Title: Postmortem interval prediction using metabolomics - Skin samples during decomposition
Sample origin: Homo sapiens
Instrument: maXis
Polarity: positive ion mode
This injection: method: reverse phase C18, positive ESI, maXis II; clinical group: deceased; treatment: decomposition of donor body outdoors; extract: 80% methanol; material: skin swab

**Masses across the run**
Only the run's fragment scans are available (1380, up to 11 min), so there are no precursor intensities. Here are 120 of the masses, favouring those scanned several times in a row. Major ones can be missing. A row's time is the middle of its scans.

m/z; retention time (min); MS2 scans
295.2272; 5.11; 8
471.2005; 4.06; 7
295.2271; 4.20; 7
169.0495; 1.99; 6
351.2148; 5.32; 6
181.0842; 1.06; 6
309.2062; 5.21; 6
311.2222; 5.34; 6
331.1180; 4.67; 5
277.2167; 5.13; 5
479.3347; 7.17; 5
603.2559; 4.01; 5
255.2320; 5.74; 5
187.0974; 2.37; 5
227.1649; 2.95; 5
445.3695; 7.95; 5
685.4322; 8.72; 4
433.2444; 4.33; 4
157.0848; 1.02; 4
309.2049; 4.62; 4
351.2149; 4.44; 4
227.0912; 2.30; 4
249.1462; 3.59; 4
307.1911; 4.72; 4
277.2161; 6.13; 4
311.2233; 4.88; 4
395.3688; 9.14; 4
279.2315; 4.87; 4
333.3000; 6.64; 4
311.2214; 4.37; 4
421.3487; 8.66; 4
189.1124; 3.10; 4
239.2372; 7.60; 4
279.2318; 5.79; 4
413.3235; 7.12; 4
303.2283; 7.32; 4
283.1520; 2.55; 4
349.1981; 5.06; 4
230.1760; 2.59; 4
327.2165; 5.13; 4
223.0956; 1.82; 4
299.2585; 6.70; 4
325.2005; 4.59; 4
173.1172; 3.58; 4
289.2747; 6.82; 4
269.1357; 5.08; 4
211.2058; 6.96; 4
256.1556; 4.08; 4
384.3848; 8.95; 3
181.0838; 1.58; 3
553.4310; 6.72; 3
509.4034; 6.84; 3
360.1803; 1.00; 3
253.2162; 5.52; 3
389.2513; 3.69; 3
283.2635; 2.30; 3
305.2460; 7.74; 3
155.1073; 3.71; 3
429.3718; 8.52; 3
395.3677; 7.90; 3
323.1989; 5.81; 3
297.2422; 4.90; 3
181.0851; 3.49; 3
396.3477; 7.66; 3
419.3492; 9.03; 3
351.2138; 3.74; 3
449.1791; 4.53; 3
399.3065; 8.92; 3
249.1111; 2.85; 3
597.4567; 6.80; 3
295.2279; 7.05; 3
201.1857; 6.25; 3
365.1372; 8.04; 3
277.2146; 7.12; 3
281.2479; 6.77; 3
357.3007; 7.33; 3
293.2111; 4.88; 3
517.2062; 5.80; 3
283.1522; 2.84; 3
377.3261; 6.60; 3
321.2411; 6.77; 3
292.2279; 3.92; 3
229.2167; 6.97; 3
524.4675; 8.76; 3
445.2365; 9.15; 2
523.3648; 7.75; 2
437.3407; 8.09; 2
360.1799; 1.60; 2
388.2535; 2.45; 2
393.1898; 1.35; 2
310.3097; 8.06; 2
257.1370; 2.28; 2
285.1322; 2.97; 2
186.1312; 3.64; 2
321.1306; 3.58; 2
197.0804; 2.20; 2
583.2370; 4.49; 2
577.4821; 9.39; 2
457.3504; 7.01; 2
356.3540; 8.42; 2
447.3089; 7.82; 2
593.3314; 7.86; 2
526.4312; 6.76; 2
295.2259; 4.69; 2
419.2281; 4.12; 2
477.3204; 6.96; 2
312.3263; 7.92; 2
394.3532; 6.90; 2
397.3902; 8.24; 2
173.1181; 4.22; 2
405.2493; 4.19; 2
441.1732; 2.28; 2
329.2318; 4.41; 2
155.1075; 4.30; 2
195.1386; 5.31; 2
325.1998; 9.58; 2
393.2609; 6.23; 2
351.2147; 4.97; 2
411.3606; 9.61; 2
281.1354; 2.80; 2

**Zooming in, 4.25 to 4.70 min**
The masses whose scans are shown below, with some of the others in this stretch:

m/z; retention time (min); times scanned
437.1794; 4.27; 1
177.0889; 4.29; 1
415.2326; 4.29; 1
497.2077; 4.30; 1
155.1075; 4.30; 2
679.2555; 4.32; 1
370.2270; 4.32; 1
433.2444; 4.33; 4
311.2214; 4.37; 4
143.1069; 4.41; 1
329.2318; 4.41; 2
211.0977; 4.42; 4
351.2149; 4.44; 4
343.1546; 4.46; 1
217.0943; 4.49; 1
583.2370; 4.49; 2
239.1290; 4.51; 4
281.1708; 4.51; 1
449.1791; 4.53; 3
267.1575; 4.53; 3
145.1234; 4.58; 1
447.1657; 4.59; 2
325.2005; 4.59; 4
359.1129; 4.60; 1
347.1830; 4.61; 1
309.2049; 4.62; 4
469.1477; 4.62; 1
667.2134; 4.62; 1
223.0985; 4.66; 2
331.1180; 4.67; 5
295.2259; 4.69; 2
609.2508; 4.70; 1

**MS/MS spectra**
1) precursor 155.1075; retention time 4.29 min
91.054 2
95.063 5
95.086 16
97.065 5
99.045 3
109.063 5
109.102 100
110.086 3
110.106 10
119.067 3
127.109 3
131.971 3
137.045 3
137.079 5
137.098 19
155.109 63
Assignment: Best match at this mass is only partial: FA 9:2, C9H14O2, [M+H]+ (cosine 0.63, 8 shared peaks). Tentative formulas, best first: C9H15O2+ 0.75. Top candidate: [M+H]+ of C9H14O2. If C9H15O2+: fragments: 109.102 C8H13+, 109.063 C7H9O+, 97.065 C6H9O+, 95.086 C7H11+. Precursor loses H2O to 137.098, CH2O2 to 109.102, C2H4O2 to 95.086.

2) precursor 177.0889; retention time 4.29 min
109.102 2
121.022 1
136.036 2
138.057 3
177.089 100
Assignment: Ion formula C9H14NaO2+; adduct and structure open. Another ion of the same compound would help confirm this.

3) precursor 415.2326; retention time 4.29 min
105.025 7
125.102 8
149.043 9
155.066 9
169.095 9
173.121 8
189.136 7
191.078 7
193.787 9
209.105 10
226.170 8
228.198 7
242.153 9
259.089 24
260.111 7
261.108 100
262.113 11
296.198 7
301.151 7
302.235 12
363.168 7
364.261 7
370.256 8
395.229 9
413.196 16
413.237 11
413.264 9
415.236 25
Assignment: Ion formula probably C21H35O8+. Another ion of the same compound would help confirm this. Some main peaks are unassigned, so the spectrum may be mixed.

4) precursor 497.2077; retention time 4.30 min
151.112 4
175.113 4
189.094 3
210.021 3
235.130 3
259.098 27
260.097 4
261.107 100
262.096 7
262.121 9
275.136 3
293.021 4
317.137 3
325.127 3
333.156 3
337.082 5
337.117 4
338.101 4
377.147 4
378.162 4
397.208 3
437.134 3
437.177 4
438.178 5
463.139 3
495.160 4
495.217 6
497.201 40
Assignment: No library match. Tentative formulas, best first: C18H33N4O12+ 0.08.

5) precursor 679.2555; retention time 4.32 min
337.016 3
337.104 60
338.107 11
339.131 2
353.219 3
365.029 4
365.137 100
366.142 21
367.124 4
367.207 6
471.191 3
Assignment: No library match. Tentative formulas, best first: C33H43O15+ 0.34; C31H44NaO15+ 0.11.

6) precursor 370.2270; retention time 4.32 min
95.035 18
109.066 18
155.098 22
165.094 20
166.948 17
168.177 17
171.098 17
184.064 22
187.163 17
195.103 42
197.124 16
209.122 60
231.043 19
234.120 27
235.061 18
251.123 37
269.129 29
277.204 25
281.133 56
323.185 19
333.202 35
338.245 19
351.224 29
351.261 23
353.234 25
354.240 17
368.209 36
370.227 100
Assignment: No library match. No formula scored well. By mass alone: 168.177 C11H22N+, 109.066 C7H9O+.

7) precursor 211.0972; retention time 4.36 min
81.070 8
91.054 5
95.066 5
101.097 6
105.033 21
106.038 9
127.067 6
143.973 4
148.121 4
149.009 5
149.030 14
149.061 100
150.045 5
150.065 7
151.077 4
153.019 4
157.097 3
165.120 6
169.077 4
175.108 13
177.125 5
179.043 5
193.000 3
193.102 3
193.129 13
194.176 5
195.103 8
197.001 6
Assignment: [M+H]+ of C11H14O4, probably 2-(2-Hydroxyethoxy)ethyl benzoate, O=C(OCCOCCO)c1ccccc1. Confidence 0.77. Likely class: Benzene and substituted derivatives. A better scan would help confirm this.
Peak formulas, by exact mass:
- 81.070 = C6H9+
- 91.054 = C7H7+
- 105.033 = C7H5O+ benzoyl
- 149.061 = C9H9O2+ (piece *CCOC(=O)c1ccccc1)
- 153.019 = C7H5O4+
Possible structures for C11H14O4 [M+H]+ (probability):
- 77% 2-(2-Hydroxyethoxy)ethyl benzoate, O=C(OCCOCCO)c1ccccc1
- 23% something else

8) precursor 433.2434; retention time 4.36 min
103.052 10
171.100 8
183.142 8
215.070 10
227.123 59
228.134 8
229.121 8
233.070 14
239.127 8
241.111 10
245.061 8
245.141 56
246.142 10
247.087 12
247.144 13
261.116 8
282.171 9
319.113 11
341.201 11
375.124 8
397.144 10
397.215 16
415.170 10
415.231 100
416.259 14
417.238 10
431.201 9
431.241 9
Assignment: Ion formula C21H37O9+; adduct and structure open. A better scan would help confirm this.

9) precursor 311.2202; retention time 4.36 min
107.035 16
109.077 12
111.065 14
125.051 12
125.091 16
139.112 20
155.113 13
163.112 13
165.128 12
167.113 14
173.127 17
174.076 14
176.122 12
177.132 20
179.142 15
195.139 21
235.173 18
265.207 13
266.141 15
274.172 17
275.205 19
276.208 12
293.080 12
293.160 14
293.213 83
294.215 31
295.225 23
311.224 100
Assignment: Ion formula probably C18H31O4+.

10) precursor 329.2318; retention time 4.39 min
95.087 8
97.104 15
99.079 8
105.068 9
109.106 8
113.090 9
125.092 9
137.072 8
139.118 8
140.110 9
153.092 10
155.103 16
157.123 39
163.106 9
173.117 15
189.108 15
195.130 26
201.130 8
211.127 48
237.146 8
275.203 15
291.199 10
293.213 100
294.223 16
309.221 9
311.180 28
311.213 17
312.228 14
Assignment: Ion formula probably C18H33O5+. Confidence 0.88.
Peak formulas, by exact mass:
- 95.087 = C7H11+
- 99.079 = C6H11O+
- 153.092 = C9H13O2+
- 157.123 = C9H17O2+
- 173.117 = C9H17O3+
- 275.203 = C18H27O2+
- 293.213 = C18H29O3+

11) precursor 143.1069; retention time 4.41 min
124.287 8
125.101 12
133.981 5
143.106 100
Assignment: Ion formula C8H15O2+; adduct and structure open. A better scan would help confirm this.

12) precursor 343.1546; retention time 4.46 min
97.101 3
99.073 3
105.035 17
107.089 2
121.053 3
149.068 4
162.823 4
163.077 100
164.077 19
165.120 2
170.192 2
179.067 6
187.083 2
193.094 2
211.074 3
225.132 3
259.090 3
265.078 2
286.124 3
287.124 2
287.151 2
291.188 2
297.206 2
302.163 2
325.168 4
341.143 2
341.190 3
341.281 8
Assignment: [M+H]+ of C20H22O5, probably Di(propylene glycol) dibenzoate, CC(COCC(C)OC(=O)c1ccccc1)OC(=O)c1ccccc1. A better scan would help confirm this. Confidence 0.74.
Peak formulas, by exact mass:
- 105.035 = C7H5O+ benzoyl
- 163.077 = C10H11O2+ (piece *CC(C)OC(=O)c1ccccc1)
Possible structures for C20H22O5 [M+H]+ (probability):
- 74% Di(propylene glycol) dibenzoate, CC(COCC(C)OC(=O)c1ccccc1)OC(=O)c1ccccc1
- 4% 2-(2-benzoyloxypropoxy)propyl benzoate, CC(COC(=O)c1ccccc1)OCC(C)OC(=O)c1ccccc1
- 22% something else

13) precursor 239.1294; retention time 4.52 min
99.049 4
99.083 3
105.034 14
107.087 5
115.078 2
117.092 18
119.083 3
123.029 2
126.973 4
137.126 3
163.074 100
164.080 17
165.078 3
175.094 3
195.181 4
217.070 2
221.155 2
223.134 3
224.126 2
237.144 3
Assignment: C13H19O4+; most likely C13H18O4 as [M+H]+. No structure assigned. Confidence 0.91. Likely class: Benzene and substituted derivatives. A better scan would help confirm this.
Peak formulas, by exact mass:
- 105.034 = C7H5O+
- 107.087 = C8H11+
- 117.092 = C6H13O2+
- 163.074 = C10H11O2+

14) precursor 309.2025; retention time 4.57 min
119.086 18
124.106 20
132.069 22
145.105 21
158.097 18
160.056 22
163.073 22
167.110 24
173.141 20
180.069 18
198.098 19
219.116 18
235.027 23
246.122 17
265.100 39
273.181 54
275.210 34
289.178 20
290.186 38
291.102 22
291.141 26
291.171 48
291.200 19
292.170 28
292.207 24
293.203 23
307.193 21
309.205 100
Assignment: Ion formula probably C18H29O4+. A better scan would help confirm this. Some main peaks are unassigned, so the spectrum may be mixed.

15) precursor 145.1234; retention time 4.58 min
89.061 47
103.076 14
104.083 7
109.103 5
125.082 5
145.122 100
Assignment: Ion formula probably C8H17O2+. A better scan would help confirm this. Confidence 0.54.
Peak formulas, by exact mass:
- 103.076 = C5H11O2+
- 145.122 = C8H17O2+ (precursor)
Possible structures for C8H16O2 [M+H]+ (probability):
- 24% octanoate, CCCCCCCC(=O)O
- 4% 6-Methylheptanoic acid, CC(C)CCCCC(=O)O
- 72% something else

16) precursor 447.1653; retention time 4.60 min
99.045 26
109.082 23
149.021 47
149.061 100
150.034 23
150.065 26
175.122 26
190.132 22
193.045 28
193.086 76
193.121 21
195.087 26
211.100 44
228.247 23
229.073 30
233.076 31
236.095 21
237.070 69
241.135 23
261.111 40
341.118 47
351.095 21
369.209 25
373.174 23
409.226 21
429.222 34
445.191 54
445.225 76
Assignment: Ion formula C23H27O9+; adduct and structure open. A better scan would help confirm this. Some main peaks are unassigned, so the spectrum may be mixed.

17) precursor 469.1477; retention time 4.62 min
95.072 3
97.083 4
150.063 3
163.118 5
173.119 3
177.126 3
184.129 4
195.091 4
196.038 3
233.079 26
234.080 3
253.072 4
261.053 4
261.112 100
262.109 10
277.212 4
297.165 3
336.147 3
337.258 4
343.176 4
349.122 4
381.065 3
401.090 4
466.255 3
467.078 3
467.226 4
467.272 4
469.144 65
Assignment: Ion formula probably C23H26NaO9+. Another ion of the same compound would help confirm this. Confidence 0.73.
Peak formulas, by exact mass:
- 349.122 = C16H22NaO7+
- 469.144 = C23H26NaO9+ (precursor)

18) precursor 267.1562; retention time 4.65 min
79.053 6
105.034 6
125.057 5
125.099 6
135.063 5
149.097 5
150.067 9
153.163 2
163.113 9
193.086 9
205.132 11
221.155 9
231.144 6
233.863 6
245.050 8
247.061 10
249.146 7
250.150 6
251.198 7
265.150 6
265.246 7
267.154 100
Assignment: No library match. No formula scored well. Precursor loses H2O to 249.146. By mass alone: 153.163 C11H21+.

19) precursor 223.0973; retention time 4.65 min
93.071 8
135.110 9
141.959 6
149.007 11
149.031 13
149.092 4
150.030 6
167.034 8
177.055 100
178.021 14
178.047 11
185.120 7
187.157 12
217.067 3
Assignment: C12H15O4+; most likely C12H14O4 as [M+H]+. No structure assigned. A better scan would help confirm this. Confidence 0.75.
Peak formulas, by exact mass:
- 93.071 = C7H9+
- 167.034 = C8H7O4+
- 177.055 = C10H9O3+
Possible structures for C12H14O4 [M+H]+ (probability):
- 35% Diethyl phthalate, CCOC(=O)c1ccccc1C(=O)OCC
- 65% something else

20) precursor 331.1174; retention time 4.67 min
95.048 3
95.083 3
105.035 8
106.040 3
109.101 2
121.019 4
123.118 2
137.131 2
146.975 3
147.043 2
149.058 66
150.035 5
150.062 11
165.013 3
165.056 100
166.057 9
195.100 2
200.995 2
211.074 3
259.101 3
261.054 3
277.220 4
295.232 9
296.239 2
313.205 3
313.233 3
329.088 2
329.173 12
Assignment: C18H19O6+; most likely C18H18O6 as [M+H]+. No structure assigned. Confidence 0.92. Likely class: Benzene and substituted derivatives. A better scan would help confirm this.
Peak formulas, by exact mass:
- 105.035 = C7H5O+
- 149.058 = C9H9O2+
- 165.056 = C9H9O3+
Possible structures for C18H18O6 [M+H]+ (probability):
- 7% O=C(OCCOCCOC(=O)c1ccc(O)cc1)c1ccccc1 (in silico)
- 4% O=C(OCCOCCOC(=O)c1ccccc1O)c1ccccc1 (in silico)
- 89% something else

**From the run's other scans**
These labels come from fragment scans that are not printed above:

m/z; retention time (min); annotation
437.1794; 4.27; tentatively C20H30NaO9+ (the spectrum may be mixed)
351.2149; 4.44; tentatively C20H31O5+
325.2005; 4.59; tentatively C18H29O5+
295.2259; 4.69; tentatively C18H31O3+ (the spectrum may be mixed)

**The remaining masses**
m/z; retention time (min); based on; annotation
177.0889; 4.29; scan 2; probably C9H14NaO2+
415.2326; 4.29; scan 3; tentatively C21H35O8+ (the spectrum may be mixed)
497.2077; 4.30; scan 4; not assigned
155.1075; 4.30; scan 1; not assigned
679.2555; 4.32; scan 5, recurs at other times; not assigned (perhaps background, or a peak's tail)
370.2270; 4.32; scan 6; not assigned
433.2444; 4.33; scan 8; probably C21H37O9+
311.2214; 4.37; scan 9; tentatively C18H31O4+
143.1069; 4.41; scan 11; probably C8H15O2+
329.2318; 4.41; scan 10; tentatively C18H33O5+
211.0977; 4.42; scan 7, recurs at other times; likely 2-(2-Hydroxyethoxy)ethyl benzoate, C11H14O4 [M+H]+, usually a lab contaminant (perhaps background, or a peak's tail)
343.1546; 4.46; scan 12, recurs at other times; likely Di(propylene glycol) dibenzoate, C20H22O5 [M+H]+, usually a lab contaminant (perhaps background, or a peak's tail)
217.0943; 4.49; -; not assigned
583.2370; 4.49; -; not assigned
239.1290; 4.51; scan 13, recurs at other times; probably C13H18O4 [M+H]+ (perhaps background, or a peak's tail)
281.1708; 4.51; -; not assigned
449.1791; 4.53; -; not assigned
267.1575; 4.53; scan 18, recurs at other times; not assigned (perhaps background, or a peak's tail)
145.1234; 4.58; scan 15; tentatively C8H17O2+
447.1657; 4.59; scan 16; probably C23H27O9+ (the spectrum may be mixed)
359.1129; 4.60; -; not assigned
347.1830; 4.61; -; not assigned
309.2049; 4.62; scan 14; tentatively C18H29O4+ (the spectrum may be mixed)
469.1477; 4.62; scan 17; tentatively C23H26NaO9+
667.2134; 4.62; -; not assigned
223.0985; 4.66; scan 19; probably C12H14O4 [M+H]+
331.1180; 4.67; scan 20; probably C18H18O6 [M+H]+
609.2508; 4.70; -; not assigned